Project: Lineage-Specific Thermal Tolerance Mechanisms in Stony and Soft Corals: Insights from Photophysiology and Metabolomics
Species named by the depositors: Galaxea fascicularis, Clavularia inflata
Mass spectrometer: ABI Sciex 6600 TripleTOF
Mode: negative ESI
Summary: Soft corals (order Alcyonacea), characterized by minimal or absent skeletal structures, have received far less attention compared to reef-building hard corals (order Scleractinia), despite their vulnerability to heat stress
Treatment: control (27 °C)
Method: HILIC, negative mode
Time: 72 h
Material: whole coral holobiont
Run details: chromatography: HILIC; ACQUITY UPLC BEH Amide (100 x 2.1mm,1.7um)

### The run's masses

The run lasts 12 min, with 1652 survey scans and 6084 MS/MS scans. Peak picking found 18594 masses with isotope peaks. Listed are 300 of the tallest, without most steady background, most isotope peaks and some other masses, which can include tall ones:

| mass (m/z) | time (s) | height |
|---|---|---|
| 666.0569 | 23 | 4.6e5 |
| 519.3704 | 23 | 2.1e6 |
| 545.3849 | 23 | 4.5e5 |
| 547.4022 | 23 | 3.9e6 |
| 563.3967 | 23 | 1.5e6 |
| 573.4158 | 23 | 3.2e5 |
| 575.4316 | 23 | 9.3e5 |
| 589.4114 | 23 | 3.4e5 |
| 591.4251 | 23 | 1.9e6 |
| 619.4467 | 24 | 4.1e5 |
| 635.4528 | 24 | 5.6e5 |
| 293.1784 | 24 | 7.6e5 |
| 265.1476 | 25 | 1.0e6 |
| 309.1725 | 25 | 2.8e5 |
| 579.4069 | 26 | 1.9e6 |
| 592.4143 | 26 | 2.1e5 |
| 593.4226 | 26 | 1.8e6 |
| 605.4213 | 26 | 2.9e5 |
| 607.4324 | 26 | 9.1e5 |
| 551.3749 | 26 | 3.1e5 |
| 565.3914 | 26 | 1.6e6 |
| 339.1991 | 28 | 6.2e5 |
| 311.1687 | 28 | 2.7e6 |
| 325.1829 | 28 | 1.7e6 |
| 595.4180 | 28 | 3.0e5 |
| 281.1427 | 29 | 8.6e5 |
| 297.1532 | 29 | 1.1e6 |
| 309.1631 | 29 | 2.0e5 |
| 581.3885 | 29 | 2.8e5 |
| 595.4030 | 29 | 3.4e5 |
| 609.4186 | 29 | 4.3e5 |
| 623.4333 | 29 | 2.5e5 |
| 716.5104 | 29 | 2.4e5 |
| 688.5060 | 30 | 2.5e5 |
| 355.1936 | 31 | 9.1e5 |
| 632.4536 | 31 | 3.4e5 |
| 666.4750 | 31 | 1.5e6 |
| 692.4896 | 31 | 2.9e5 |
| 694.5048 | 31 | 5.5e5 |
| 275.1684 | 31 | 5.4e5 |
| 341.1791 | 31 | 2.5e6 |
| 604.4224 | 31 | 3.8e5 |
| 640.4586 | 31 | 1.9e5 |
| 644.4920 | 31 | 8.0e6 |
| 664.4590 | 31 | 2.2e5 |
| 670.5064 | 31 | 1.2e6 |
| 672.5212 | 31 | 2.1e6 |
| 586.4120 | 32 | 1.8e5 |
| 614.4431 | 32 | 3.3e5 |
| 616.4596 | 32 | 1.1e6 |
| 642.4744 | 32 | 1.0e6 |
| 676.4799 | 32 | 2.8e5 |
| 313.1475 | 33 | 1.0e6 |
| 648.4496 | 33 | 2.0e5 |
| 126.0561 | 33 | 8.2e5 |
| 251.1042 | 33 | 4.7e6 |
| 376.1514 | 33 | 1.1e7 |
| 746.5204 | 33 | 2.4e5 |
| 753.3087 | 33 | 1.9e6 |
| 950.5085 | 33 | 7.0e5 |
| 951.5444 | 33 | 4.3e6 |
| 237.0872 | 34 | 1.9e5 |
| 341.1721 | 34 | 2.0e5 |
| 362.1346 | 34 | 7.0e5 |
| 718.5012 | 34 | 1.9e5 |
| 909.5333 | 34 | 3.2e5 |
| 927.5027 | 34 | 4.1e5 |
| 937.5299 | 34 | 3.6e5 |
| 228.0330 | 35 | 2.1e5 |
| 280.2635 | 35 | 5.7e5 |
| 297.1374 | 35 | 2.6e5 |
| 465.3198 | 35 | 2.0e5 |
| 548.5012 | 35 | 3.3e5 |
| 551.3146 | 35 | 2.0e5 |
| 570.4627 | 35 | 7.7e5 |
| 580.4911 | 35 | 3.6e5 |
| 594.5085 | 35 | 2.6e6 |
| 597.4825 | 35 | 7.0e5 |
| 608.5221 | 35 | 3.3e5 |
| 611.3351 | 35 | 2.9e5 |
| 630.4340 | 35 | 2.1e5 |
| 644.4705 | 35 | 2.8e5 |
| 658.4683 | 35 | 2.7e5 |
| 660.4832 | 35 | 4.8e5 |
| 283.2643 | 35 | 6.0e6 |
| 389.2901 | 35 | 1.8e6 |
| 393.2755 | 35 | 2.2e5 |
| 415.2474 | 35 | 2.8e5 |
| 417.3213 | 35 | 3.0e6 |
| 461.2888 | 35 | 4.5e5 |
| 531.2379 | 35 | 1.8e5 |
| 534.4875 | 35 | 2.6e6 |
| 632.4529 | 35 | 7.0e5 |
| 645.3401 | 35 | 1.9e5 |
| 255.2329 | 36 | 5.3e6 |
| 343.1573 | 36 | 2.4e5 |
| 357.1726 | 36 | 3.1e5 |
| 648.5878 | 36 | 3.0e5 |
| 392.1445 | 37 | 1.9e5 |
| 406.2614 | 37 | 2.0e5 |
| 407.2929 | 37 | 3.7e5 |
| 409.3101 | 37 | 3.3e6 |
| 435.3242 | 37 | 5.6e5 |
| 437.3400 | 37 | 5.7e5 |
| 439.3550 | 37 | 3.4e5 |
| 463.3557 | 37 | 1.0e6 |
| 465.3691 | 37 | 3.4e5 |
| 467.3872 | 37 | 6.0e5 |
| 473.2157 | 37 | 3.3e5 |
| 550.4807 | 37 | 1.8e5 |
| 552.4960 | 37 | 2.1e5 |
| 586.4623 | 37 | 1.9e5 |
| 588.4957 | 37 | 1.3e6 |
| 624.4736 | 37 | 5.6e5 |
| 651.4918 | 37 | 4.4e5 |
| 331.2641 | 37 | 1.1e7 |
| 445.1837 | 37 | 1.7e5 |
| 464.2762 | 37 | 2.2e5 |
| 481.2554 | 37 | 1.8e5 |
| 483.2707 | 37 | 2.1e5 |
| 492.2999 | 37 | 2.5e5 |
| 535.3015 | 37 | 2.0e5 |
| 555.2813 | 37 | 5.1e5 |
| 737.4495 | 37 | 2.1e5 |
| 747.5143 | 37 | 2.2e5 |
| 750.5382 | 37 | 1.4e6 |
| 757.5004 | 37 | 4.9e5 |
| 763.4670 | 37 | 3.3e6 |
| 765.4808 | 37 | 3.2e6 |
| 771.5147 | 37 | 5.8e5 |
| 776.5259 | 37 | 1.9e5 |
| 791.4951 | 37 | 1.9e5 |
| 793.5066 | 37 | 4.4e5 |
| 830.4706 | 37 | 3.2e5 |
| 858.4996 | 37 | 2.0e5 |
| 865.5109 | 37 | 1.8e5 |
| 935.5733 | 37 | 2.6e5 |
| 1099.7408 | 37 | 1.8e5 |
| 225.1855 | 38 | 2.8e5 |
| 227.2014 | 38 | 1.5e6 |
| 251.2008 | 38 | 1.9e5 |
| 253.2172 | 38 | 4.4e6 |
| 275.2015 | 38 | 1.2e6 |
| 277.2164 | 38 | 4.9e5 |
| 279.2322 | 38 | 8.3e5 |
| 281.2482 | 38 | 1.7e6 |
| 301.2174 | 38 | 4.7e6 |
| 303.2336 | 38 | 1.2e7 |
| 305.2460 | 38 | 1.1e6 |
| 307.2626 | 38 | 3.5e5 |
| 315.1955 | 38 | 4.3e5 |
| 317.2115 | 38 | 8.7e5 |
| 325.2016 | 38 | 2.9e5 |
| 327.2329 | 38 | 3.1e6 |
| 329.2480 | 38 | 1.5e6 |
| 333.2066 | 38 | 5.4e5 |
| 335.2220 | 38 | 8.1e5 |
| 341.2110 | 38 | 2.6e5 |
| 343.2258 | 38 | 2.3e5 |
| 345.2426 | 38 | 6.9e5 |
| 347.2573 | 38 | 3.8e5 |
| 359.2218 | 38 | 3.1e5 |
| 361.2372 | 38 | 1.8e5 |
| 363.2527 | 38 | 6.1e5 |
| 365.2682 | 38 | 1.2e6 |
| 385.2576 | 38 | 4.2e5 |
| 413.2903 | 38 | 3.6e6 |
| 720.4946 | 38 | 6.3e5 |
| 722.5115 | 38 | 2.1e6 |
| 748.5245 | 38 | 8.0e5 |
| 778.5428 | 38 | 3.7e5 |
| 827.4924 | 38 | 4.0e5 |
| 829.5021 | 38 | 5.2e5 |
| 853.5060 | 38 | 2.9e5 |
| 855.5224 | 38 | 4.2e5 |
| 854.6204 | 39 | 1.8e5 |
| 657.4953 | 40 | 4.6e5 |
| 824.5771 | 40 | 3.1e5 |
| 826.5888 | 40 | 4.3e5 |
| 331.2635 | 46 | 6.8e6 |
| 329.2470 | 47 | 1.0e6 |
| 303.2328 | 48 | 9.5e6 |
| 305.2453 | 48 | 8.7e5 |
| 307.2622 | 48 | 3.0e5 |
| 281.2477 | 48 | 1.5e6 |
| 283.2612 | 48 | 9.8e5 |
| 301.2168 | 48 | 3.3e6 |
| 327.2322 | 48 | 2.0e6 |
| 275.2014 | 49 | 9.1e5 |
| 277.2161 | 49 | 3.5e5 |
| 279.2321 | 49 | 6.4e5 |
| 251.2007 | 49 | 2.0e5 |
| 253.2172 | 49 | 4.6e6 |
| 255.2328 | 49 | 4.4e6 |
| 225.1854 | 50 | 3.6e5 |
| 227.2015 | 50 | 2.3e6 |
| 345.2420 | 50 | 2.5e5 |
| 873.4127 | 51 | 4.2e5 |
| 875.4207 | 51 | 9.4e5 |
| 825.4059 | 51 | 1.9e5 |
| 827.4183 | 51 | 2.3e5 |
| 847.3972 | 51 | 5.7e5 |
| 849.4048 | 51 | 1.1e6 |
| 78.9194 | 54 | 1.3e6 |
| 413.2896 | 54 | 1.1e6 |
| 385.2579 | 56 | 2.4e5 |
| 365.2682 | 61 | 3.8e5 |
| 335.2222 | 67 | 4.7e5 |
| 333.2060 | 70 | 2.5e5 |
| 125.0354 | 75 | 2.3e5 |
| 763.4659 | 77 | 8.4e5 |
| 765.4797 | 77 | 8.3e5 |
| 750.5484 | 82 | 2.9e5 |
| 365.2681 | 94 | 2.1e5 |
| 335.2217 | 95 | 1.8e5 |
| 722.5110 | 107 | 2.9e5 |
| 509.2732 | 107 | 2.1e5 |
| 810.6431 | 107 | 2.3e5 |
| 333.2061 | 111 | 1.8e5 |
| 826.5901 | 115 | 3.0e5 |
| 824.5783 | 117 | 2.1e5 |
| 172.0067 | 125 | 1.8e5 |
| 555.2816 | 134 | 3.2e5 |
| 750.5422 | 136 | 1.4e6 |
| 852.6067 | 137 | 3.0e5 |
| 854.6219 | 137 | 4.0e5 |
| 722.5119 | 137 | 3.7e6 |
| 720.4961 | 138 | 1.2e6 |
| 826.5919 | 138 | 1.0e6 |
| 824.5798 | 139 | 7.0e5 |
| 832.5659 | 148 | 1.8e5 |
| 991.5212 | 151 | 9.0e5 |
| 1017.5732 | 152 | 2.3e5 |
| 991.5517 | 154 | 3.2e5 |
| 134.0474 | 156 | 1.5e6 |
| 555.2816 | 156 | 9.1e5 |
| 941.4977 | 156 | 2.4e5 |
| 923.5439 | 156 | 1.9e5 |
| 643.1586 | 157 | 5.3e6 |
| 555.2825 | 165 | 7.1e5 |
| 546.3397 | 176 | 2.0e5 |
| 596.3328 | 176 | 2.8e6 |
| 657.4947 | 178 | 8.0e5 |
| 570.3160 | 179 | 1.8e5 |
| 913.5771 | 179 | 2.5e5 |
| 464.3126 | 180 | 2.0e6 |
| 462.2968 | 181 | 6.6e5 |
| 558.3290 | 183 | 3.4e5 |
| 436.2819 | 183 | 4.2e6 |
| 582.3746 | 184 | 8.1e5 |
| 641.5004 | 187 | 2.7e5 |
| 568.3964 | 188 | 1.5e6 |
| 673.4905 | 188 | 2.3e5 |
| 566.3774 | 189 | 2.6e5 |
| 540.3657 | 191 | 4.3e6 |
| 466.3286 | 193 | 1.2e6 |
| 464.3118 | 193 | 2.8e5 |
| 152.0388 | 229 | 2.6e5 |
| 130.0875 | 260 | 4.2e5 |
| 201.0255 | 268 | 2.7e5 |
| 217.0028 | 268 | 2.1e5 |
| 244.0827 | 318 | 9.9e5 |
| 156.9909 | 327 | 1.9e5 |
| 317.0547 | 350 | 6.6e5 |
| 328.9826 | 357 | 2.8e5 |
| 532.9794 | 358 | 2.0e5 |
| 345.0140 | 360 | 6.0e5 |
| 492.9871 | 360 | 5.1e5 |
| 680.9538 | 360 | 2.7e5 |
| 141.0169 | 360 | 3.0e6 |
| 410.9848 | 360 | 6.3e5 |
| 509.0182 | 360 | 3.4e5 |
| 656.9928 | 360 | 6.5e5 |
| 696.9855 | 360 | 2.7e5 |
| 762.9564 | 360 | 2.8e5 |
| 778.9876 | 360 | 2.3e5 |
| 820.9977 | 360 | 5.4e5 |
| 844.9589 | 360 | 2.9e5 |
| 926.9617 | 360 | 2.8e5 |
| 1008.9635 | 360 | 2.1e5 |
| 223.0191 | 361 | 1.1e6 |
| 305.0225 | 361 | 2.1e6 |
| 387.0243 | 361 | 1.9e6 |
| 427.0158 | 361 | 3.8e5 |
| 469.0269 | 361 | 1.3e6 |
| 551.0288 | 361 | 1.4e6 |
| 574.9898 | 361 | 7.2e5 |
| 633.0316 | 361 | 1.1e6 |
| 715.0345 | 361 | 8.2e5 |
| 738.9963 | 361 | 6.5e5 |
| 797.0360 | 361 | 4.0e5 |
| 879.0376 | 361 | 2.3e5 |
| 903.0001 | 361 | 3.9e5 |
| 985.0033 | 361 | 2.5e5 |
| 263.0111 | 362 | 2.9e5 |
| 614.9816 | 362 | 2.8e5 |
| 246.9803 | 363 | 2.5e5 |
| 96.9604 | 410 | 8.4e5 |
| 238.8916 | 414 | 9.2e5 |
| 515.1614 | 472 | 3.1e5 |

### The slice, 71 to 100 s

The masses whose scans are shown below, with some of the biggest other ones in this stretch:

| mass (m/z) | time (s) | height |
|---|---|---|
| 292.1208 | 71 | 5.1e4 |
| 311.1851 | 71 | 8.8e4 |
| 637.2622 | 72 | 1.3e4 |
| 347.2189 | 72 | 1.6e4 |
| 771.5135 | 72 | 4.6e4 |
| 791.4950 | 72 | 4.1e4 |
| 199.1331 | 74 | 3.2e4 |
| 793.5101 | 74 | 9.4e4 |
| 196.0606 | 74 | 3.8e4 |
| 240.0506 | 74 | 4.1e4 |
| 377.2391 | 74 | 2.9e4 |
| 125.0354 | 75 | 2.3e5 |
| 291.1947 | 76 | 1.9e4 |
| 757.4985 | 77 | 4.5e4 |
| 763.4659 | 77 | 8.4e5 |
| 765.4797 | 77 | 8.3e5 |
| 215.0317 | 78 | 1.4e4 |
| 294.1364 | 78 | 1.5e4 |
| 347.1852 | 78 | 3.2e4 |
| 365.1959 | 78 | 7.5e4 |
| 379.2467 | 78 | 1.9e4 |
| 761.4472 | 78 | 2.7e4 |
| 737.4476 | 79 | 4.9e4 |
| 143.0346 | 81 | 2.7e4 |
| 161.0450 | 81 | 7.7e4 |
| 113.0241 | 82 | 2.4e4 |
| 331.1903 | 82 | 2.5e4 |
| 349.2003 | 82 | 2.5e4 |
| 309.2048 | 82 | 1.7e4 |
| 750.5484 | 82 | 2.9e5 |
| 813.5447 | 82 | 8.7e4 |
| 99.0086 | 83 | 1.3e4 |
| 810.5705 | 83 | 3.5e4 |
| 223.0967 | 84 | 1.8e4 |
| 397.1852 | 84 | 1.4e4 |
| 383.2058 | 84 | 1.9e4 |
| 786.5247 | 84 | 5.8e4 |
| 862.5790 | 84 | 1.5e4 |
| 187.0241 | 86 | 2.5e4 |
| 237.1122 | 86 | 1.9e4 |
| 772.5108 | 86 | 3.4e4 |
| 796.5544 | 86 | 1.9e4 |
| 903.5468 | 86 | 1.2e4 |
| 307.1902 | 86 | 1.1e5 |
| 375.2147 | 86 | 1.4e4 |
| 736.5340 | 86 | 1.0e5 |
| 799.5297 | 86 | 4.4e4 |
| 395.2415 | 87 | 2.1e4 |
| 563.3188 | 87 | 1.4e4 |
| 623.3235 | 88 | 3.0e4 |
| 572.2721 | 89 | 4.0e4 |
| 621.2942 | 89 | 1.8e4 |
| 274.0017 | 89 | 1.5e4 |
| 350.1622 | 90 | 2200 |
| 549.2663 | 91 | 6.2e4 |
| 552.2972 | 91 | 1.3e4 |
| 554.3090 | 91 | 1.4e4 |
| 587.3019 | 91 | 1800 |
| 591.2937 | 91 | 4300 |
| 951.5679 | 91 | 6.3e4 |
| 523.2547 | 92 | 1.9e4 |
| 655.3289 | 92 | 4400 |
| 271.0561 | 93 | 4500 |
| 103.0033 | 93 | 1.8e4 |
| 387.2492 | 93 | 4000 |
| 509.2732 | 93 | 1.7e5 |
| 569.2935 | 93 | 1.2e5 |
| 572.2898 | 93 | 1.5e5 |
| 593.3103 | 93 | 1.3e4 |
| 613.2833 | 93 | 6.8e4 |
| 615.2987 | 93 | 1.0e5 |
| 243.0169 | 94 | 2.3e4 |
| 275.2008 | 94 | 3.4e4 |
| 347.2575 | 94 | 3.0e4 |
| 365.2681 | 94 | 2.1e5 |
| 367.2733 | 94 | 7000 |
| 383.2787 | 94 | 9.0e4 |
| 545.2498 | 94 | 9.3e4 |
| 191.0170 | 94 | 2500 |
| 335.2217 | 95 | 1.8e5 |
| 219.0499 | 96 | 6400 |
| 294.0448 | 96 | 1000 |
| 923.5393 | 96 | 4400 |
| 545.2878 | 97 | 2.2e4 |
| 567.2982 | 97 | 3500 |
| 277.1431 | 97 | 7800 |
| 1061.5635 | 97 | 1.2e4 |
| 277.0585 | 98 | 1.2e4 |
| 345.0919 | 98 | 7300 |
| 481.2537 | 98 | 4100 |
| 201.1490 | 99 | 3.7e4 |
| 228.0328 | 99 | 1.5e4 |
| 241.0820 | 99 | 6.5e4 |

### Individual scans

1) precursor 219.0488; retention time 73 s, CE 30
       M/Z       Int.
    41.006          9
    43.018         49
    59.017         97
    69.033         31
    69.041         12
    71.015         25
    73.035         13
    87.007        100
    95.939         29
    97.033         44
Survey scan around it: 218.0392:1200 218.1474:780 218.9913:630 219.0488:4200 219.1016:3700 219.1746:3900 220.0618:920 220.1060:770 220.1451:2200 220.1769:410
Ion formula C8H11O7-; adduct and structure open. This scan alone may not settle the call. The spectrum may be mixed.

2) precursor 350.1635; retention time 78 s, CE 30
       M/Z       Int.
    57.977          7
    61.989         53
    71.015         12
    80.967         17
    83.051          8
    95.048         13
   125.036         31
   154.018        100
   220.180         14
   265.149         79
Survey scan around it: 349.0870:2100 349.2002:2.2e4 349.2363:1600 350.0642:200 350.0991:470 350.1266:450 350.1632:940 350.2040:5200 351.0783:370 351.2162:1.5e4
By mass alone: 83.051 C5H7O-. The spectrum may be mixed.

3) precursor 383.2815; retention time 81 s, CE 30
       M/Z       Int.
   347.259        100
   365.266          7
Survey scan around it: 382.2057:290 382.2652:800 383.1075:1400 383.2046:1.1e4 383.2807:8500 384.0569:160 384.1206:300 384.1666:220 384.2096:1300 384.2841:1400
Ion C22H39O5-, likely [M-H]- of C22H40O5; structure open. Class: Fatty Acyls.
Structure candidates for C22H40O5 [M-H]-, most likely first: 0.07 CCCCC(C)(O)CC=CC1C(O)CC(=O)C1CCCCCCC(O)CO; 0.04 CCCCC(C)CC(O)CCC1C(O)CC(=O)C1CCCCCCC(=O)O (in silico); 0.89 other
Peaks: 347.259 C22H35O3- (loss of 2 H2O)

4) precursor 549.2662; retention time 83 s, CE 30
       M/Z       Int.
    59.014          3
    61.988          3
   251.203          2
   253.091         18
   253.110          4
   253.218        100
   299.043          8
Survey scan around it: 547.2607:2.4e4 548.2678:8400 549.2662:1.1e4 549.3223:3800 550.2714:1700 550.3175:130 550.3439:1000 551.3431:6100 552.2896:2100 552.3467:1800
Ranked ion formulas (unconfirmed): C24H41N2O12-, score 0.13.

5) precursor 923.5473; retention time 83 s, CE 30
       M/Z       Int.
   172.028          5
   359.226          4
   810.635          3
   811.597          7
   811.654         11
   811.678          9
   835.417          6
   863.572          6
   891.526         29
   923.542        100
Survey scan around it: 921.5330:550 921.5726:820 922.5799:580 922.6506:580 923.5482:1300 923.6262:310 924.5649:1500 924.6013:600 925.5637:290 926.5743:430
Likely mafodotin, CCC(C)C(C(CC(=O)N1CCCC1C(OC)C(C)C(=O)NC(Cc1ccccc1)C(=O)O)OC)N(C)C(=O)C(NC(=O)C(C(C)C)N(C)C(=O)CCCCCN1C(=O)C=CC1=O)C(C)C or a close isomer (C49H76N6O11, [M-H]-).

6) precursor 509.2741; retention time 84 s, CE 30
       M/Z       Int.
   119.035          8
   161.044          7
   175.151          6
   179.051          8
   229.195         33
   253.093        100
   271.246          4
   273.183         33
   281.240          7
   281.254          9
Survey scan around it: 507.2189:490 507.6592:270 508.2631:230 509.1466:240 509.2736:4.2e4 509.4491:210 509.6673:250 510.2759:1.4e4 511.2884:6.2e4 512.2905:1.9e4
Likely the lipid MGMG 18:5 (C27H42O9, [M-H]-).
Peaks: 253.093 C9H17O8-; 229.195 C17H25-; 179.051 C13H7O-; 161.044 C6H9O5-; 119.035 C4H7O4-

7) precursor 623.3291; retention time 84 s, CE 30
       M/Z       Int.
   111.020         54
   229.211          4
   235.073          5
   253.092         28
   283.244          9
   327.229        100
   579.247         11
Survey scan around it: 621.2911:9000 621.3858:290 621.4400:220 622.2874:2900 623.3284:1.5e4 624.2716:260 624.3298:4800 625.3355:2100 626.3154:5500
Ranked ion formulas (unconfirmed): C30H47N4O10-, score 0.09.

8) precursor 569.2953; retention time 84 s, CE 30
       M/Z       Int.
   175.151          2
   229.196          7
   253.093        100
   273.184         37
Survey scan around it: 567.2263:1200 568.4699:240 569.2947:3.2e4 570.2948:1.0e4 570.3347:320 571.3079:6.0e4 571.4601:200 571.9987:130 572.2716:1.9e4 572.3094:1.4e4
Elutes with scan 6, and the two masses fit one molecule, C27H42O9, as [M-H]- there and [M+CH3COO]- here. A weak lead: MGMG 18:5, C27H42O9, [M+CH3COO]-.
Peaks: 253.093 C9H17O8-; 229.196 C17H25-

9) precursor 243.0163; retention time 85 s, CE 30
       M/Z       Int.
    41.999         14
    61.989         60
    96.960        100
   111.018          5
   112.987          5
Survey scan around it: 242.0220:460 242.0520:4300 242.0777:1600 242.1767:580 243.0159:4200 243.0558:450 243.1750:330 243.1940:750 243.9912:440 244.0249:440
Ion formula C6H11O8S-; adduct and structure open. This scan alone may not settle the call.
Peaks: 112.987 C4HO4-; 96.960 HO4S- (loss of C6H10O4)

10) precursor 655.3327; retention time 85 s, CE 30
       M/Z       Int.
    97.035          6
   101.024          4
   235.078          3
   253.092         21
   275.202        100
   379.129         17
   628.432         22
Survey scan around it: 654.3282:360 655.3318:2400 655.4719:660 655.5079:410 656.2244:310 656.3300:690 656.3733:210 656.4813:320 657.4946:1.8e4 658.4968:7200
Ranked ion formulas (unconfirmed): C37H53O6P2-, score 0.09.

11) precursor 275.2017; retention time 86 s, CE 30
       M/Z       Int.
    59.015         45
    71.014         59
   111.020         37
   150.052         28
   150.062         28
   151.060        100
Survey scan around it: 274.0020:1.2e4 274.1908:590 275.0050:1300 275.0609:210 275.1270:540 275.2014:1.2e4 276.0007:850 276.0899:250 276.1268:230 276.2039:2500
Best ion formula, uncertain: C18H27O2-. This scan alone may not settle the call. Some main peaks are unassigned, so the spectrum may be mixed.

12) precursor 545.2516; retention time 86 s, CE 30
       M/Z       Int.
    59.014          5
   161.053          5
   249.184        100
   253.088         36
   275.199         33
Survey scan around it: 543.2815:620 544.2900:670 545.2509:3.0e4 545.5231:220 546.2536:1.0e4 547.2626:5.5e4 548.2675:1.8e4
Elutes with scan 6, and the two masses fit one molecule, C27H42O9, as [M-H]- there and [M+Cl]- here. A weak lead: MGMG 18:5, C27H42O9, [M+Cl]-. This ion alone may not settle the call.
Peaks: 275.199 C18H27O2-; 253.088 C16H13O3-; 249.184 C16H25O2-; 59.014 C2H3O2-

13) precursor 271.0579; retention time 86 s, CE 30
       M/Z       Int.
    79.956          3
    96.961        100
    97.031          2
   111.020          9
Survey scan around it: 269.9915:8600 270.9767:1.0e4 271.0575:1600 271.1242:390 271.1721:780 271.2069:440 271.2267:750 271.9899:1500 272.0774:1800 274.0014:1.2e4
Likely inorganic or metal-containing ion. The spectrum may be mixed.

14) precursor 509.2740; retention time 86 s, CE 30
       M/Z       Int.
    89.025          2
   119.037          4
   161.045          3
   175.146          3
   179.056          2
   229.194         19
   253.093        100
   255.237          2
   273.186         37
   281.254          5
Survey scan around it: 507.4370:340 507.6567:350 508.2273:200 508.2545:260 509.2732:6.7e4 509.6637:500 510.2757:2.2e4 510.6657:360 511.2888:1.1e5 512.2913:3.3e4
Likely the lipid MGMG 18:5 (C27H42O9, [M-H]-).
Peaks: 273.186 C18H25O2-; 253.093 C9H17O8-

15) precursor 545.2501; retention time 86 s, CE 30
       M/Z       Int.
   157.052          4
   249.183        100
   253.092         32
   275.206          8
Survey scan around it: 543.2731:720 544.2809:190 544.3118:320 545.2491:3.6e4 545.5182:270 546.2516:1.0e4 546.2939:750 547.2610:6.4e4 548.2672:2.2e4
Comes out with scan 6, and together they fit one molecule, C27H42O9, as [M-H]- there and [M+Cl]- here. The ion is then C27H42ClO9-.

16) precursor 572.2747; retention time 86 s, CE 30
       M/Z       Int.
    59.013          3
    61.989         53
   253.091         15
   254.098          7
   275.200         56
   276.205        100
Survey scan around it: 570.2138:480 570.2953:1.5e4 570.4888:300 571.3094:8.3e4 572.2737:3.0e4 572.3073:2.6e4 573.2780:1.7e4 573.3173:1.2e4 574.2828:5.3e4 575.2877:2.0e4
Ranked ion formulas (unconfirmed): C31H40F2N3O3S-, score 0.36.

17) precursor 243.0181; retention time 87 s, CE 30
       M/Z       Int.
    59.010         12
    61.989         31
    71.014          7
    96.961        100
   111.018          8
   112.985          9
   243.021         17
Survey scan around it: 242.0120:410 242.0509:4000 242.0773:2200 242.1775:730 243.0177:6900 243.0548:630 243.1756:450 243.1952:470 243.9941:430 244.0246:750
Precursor loses C6H10O4 to 96.961. By mass alone: 71.014 C3H3O2-. Ranked ion formulas (unconfirmed): C7H7N4O4S-, score 0.40.

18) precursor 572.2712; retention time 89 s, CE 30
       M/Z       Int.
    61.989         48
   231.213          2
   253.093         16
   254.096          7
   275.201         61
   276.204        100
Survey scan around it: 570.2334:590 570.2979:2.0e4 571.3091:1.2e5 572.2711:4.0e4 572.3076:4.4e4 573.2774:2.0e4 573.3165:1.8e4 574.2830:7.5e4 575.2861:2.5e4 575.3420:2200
Unknown. The spectrum may be mixed.

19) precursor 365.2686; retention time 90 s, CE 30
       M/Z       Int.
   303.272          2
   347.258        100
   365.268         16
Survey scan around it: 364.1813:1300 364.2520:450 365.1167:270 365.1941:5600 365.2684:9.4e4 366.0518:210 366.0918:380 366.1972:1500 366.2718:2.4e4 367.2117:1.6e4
Comes out with scan 3, and together they fit one molecule, C22H40O5, as [M-H]- there and [M-H-H2O]- here. That would make the ion C22H37O4-.
Peaks: 365.268 C22H37O4- (precursor); 347.258 C22H35O3- (loss of H2O)

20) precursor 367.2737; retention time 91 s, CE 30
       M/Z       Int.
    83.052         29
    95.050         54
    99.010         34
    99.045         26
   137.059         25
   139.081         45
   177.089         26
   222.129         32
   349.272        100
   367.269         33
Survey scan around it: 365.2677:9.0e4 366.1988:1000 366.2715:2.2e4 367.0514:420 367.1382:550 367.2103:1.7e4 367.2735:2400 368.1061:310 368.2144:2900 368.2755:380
Not annotated. The spectrum may be mixed.

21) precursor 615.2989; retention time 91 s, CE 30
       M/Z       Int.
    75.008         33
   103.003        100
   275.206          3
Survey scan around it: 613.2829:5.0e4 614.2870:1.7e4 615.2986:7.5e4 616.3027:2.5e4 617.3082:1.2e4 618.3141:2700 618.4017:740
By mass alone: 103.003 C3H3O4-, 75.008 C2H3O3-. Ranked ion formulas (unconfirmed): C34H47O8S-, score 0.08.

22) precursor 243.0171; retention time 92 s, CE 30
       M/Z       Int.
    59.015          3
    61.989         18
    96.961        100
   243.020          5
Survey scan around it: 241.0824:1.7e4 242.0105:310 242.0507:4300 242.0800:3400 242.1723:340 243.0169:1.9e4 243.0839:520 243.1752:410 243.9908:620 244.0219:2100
Ion formula C6H11O8S-; adduct and structure open.
Peaks: 243.020 C6H11O8S- (precursor); 96.961 HO4S- (loss of C6H10O4)

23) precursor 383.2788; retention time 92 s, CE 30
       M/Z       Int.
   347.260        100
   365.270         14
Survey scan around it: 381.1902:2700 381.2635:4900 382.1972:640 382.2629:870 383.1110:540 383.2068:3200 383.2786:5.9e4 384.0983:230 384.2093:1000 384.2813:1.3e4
Ion C22H39O5-, likely [M-H]- of C22H40O5; structure open. Class: Fatty Acyls.
Structure candidates for C22H40O5 [M-H]-, most likely first: 0.07 CCCCC(C)CC(O)CCC1C(O)CC(=O)C1CCCCCCC(=O)O (in silico); 0.03 CCCCC(C)(O)CC=CC1C(O)CC(=O)C1CCCCCCC(O)CO; 0.03 CCCCC(C)(C)C(O)CCC1C(O)CC(=O)C1CCCCCCC(=O)O (in silico); 0.87 other
Peaks: 365.270 C22H37O4- (loss of H2O); 347.260 C22H35O3- (loss of 2 H2O)

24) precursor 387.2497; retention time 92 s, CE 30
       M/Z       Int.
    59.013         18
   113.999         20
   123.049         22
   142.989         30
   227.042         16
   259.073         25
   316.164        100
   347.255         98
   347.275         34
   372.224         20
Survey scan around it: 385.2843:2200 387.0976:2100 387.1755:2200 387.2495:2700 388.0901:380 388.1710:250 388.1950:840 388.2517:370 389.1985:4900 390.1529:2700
Ion C22H36NaO4-, likely [M+Na-2H]- of C22H38O4; structure open. This ion alone may not settle the call.
Peaks: 316.164 C17H25NaO4-•; 59.013 C2H3O2-

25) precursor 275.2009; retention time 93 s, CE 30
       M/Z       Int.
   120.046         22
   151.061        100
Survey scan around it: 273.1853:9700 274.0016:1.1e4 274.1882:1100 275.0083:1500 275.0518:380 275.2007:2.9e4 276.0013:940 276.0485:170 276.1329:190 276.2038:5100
Best ion formula, uncertain: C18H27O2-. This scan alone may not settle the call. Some main peaks are unassigned, so the spectrum may be mixed.

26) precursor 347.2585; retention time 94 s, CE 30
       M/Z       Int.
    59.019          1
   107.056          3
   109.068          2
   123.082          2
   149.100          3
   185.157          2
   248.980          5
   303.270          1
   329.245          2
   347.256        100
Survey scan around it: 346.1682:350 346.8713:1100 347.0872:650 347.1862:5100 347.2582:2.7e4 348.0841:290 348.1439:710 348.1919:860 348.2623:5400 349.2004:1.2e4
Comes out with scan 23, which has this ion among its fragments, so it may be a piece formed before the scan. Without that clue: Precursor loses CO2 to 303.270. By mass alone: 123.082 C8H11O-.

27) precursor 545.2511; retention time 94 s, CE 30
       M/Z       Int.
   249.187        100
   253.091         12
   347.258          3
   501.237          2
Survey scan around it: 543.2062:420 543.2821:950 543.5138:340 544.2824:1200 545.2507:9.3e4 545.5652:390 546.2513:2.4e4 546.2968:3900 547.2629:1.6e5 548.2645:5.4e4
Appears at about the same time as scan 6, and together they fit one molecule, C27H42O9, as [M-H]- there and [M+Cl]- here. Likely the lipid MGMG 18:5 (C27H42O9, [M+Cl]-). This ion alone may not settle the call.
Peaks: 253.091 C9H17O8-; 249.187 C16H25O2-

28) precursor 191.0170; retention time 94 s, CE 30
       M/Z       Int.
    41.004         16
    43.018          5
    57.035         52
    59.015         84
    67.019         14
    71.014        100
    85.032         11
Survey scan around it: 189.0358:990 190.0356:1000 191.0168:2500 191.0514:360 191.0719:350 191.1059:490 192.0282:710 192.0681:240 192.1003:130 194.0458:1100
Level 4: C10H7O2S-.
Peaks: 71.014 C3H3O2- (loss of C7H4S); 67.019 C4H3O- (loss of C6H4OS); 59.015 C2H3O2- (loss of C8H4S); 43.018 C2H3O- (loss of C8H4OS)

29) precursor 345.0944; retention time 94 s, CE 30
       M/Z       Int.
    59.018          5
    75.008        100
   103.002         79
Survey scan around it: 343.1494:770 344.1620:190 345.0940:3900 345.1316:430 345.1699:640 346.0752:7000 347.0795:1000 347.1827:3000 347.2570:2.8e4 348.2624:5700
Best ion formula, uncertain: C16H18NaO7-. This ion alone may not settle the call.
Peaks: 75.008 C2H3O3-

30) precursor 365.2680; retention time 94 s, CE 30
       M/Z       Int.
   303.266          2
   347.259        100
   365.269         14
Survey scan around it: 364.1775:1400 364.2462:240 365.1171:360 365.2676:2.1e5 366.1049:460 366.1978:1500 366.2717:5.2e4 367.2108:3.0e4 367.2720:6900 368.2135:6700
This mass peaks at the same time as that of scan 3, and the two masses fit one molecule, C22H40O5, as [M-H]- there and [M-H-H2O]- here. The ion is then C22H37O4-.
Peaks: 365.269 C22H37O4- (precursor); 347.259 C22H35O3- (loss of H2O)

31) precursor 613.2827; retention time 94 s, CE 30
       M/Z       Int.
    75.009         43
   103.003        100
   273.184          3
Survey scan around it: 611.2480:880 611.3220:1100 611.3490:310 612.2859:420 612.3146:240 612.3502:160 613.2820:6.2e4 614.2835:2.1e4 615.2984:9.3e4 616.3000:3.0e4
By mass alone: 103.003 C3H3O4-, 75.009 C2H3O3-. Ranked ion formulas (unconfirmed): C30H45O13-, score 0.33; C37H41O8-, score 0.11.

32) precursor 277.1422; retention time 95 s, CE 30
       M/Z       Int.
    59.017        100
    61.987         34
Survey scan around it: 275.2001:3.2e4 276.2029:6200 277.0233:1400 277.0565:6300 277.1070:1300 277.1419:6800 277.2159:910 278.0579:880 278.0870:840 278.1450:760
Ion formula C16H21O4-; adduct and structure open. This scan alone may not settle the call. Some main peaks are unassigned, so the spectrum may be mixed. The spectrum may be mixed.

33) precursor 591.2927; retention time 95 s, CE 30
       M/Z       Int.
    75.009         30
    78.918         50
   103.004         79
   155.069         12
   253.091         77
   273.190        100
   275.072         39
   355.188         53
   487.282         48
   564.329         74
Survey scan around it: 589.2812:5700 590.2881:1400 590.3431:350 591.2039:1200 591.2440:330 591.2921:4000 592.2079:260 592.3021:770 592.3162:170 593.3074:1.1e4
By mass alone: 103.004 C3H3O4-, 75.009 C2H3O3-.

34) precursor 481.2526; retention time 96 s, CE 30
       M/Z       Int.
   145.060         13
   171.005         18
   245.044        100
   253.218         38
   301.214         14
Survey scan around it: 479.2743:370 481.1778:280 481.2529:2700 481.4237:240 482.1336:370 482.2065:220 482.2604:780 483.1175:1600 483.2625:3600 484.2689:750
Ion C22H42O9P-, likely [M-H]- of C22H43O9P; structure open. This scan alone may not settle the call.
Peaks: 253.218 C16H29O2-

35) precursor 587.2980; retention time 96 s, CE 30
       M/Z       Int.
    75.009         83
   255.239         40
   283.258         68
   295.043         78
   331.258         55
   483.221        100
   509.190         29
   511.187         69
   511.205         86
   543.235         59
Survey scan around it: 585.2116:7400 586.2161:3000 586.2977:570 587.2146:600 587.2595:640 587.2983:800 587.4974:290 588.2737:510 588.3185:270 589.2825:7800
By mass alone: 75.009 C2H3O3-. The spectrum may be mixed.

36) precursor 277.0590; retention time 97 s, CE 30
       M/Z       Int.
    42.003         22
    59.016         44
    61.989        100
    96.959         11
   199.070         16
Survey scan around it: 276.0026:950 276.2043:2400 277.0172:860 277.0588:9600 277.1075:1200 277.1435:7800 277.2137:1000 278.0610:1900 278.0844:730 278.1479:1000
Ion formula C10H14ClN2O5-; adduct and structure open. This ion alone may not settle the call.

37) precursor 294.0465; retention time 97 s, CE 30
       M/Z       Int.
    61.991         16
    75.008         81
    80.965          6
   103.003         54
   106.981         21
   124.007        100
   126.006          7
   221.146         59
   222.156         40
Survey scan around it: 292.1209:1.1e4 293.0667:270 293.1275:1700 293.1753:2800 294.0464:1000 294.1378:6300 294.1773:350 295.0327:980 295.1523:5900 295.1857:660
By mass alone: 103.003 C3H3O4-, 75.008 C2H3O3-. The spectrum may be mixed.

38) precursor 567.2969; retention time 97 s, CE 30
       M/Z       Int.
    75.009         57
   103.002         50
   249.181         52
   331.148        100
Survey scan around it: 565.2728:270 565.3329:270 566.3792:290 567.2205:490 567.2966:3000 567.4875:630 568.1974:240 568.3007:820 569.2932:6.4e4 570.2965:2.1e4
Best ion formula, uncertain: C26H48O11P-. This ion alone may not settle the call.

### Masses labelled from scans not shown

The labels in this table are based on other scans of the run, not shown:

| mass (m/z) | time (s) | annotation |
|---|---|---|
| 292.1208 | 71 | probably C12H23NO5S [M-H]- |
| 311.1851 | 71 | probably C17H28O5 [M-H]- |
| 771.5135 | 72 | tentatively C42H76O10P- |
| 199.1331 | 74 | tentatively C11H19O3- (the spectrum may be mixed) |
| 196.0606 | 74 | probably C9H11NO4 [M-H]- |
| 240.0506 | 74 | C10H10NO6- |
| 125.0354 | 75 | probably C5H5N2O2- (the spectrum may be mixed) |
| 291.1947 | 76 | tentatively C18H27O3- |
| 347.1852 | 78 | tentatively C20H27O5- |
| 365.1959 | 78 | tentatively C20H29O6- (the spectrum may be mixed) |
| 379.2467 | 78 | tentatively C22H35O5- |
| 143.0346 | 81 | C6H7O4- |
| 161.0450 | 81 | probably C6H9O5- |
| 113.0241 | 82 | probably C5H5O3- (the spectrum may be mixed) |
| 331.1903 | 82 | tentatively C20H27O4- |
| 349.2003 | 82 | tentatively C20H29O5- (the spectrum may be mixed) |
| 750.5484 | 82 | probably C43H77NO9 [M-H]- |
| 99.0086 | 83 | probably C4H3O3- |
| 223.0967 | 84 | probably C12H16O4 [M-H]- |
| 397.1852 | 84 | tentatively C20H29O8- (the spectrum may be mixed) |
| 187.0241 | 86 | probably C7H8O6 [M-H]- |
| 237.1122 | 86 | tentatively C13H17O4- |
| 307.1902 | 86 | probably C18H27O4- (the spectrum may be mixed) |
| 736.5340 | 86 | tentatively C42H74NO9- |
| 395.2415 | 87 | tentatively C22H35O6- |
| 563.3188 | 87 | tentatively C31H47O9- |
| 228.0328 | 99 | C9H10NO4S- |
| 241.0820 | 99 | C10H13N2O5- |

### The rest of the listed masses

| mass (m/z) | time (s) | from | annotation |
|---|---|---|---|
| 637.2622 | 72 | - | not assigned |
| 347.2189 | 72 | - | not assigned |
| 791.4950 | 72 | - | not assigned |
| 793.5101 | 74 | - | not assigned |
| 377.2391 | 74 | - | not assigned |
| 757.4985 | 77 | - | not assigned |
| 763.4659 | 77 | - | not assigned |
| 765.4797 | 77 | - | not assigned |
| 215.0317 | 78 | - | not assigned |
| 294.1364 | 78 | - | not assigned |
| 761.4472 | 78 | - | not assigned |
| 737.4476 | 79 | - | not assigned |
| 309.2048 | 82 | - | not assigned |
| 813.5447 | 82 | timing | probably [M+NO3]- of the molecule that gives 750.5484 (C43H77NO9) |
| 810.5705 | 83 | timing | probably [M+CH3COO]- of the molecule that gives 750.5484 (C43H77NO9) |
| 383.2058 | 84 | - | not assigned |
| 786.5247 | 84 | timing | probably [M+Cl]- of the molecule that gives 750.5484 (C43H77NO9) |
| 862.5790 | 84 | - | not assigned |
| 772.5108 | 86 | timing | probably [M+Cl]- of the molecule that gives 736.5340 (tentatively C42H75NO9) |
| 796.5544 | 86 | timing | probably [M+CH3COO]- of the molecule that gives 736.5340 (tentatively C42H75NO9) |
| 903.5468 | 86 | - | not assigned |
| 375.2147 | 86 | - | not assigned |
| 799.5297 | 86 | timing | probably [M+NO3]- of the molecule that gives 736.5340 (tentatively C42H75NO9) |
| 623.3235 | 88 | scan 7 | not assigned |
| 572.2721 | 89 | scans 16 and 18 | not assigned |
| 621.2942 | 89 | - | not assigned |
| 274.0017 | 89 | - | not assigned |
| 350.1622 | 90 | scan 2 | not assigned |
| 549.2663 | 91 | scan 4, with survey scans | probably an isotope peak of 547.2615 |
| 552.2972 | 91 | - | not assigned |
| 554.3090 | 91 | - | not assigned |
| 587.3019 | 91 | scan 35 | not assigned |
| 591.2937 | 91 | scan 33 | not assigned |
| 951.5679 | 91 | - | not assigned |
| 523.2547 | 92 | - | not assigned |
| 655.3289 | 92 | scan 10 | not assigned |
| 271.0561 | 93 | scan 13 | probably an inorganic or metal-containing ion |
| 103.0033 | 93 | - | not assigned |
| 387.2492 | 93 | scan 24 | probably C22H38O4 [M+Na-2H]- |
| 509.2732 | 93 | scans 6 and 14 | likely MGMG 18:5, C27H42O9 [M-H]- |
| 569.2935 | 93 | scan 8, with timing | probably [M+CH3COO]- of the molecule that gives 509.2732 (likely MGMG 18:5) |
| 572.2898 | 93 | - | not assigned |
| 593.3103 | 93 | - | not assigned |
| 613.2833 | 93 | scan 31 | not assigned |
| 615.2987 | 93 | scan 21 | not assigned |
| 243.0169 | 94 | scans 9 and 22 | probably C6H11O8S- |
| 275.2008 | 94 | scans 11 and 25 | tentatively C18H27O2- (the spectrum may be mixed) |
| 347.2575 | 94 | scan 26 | not assigned |
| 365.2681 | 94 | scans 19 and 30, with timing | probably [M-H-H2O]- of the molecule that gives 383.2787 (C22H40O5) |
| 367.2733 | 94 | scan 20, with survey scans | probably an isotope peak of 365.2681 |
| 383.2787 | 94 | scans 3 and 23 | probably C22H40O5 [M-H]- |
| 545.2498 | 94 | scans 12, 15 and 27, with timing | probably [M+Cl]- of the molecule that gives 509.2732 (likely MGMG 18:5) |
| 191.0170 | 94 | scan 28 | C10H7O2S- |
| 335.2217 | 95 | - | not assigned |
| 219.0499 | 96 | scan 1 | probably C8H11O7- (the spectrum may be mixed) |
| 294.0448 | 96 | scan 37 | not assigned |
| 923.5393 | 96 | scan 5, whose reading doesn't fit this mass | not assigned |
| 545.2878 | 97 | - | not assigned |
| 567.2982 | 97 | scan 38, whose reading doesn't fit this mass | not assigned |
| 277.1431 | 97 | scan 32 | probably C16H21O4- (the spectrum may be mixed) |
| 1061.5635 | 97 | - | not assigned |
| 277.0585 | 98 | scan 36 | probably C10H14ClN2O5- |
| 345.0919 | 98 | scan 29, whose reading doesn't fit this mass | not assigned |
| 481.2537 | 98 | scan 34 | probably C22H43O9P [M-H]- |
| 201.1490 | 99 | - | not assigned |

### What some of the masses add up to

- At 82 s, 4 masses probably come from one molecule, C43H77NO9: 750.5484 [M-H]-, 810.5705 [M+CH3COO]-, 786.5247 [M+Cl]- and 813.5447 [M+NO3]-.
- At 86 s, 4 masses probably come from one molecule, C42H75NO9: 736.5340 [M-H]-, 796.5544 [M+CH3COO]-, 772.5108 [M+Cl]- and 799.5297 [M+NO3]-.
- At 93 s, 3 masses probably come from one molecule, likely MGMG 18:5 (C27H42O9): 509.2732 [M-H]-, 569.2935 [M+CH3COO]- and 545.2498 [M+Cl]-.
- At 94 s, 2 masses probably come from one molecule, C22H40O5: 383.2787 [M-H]- and 365.2681 [M-H-H2O]-.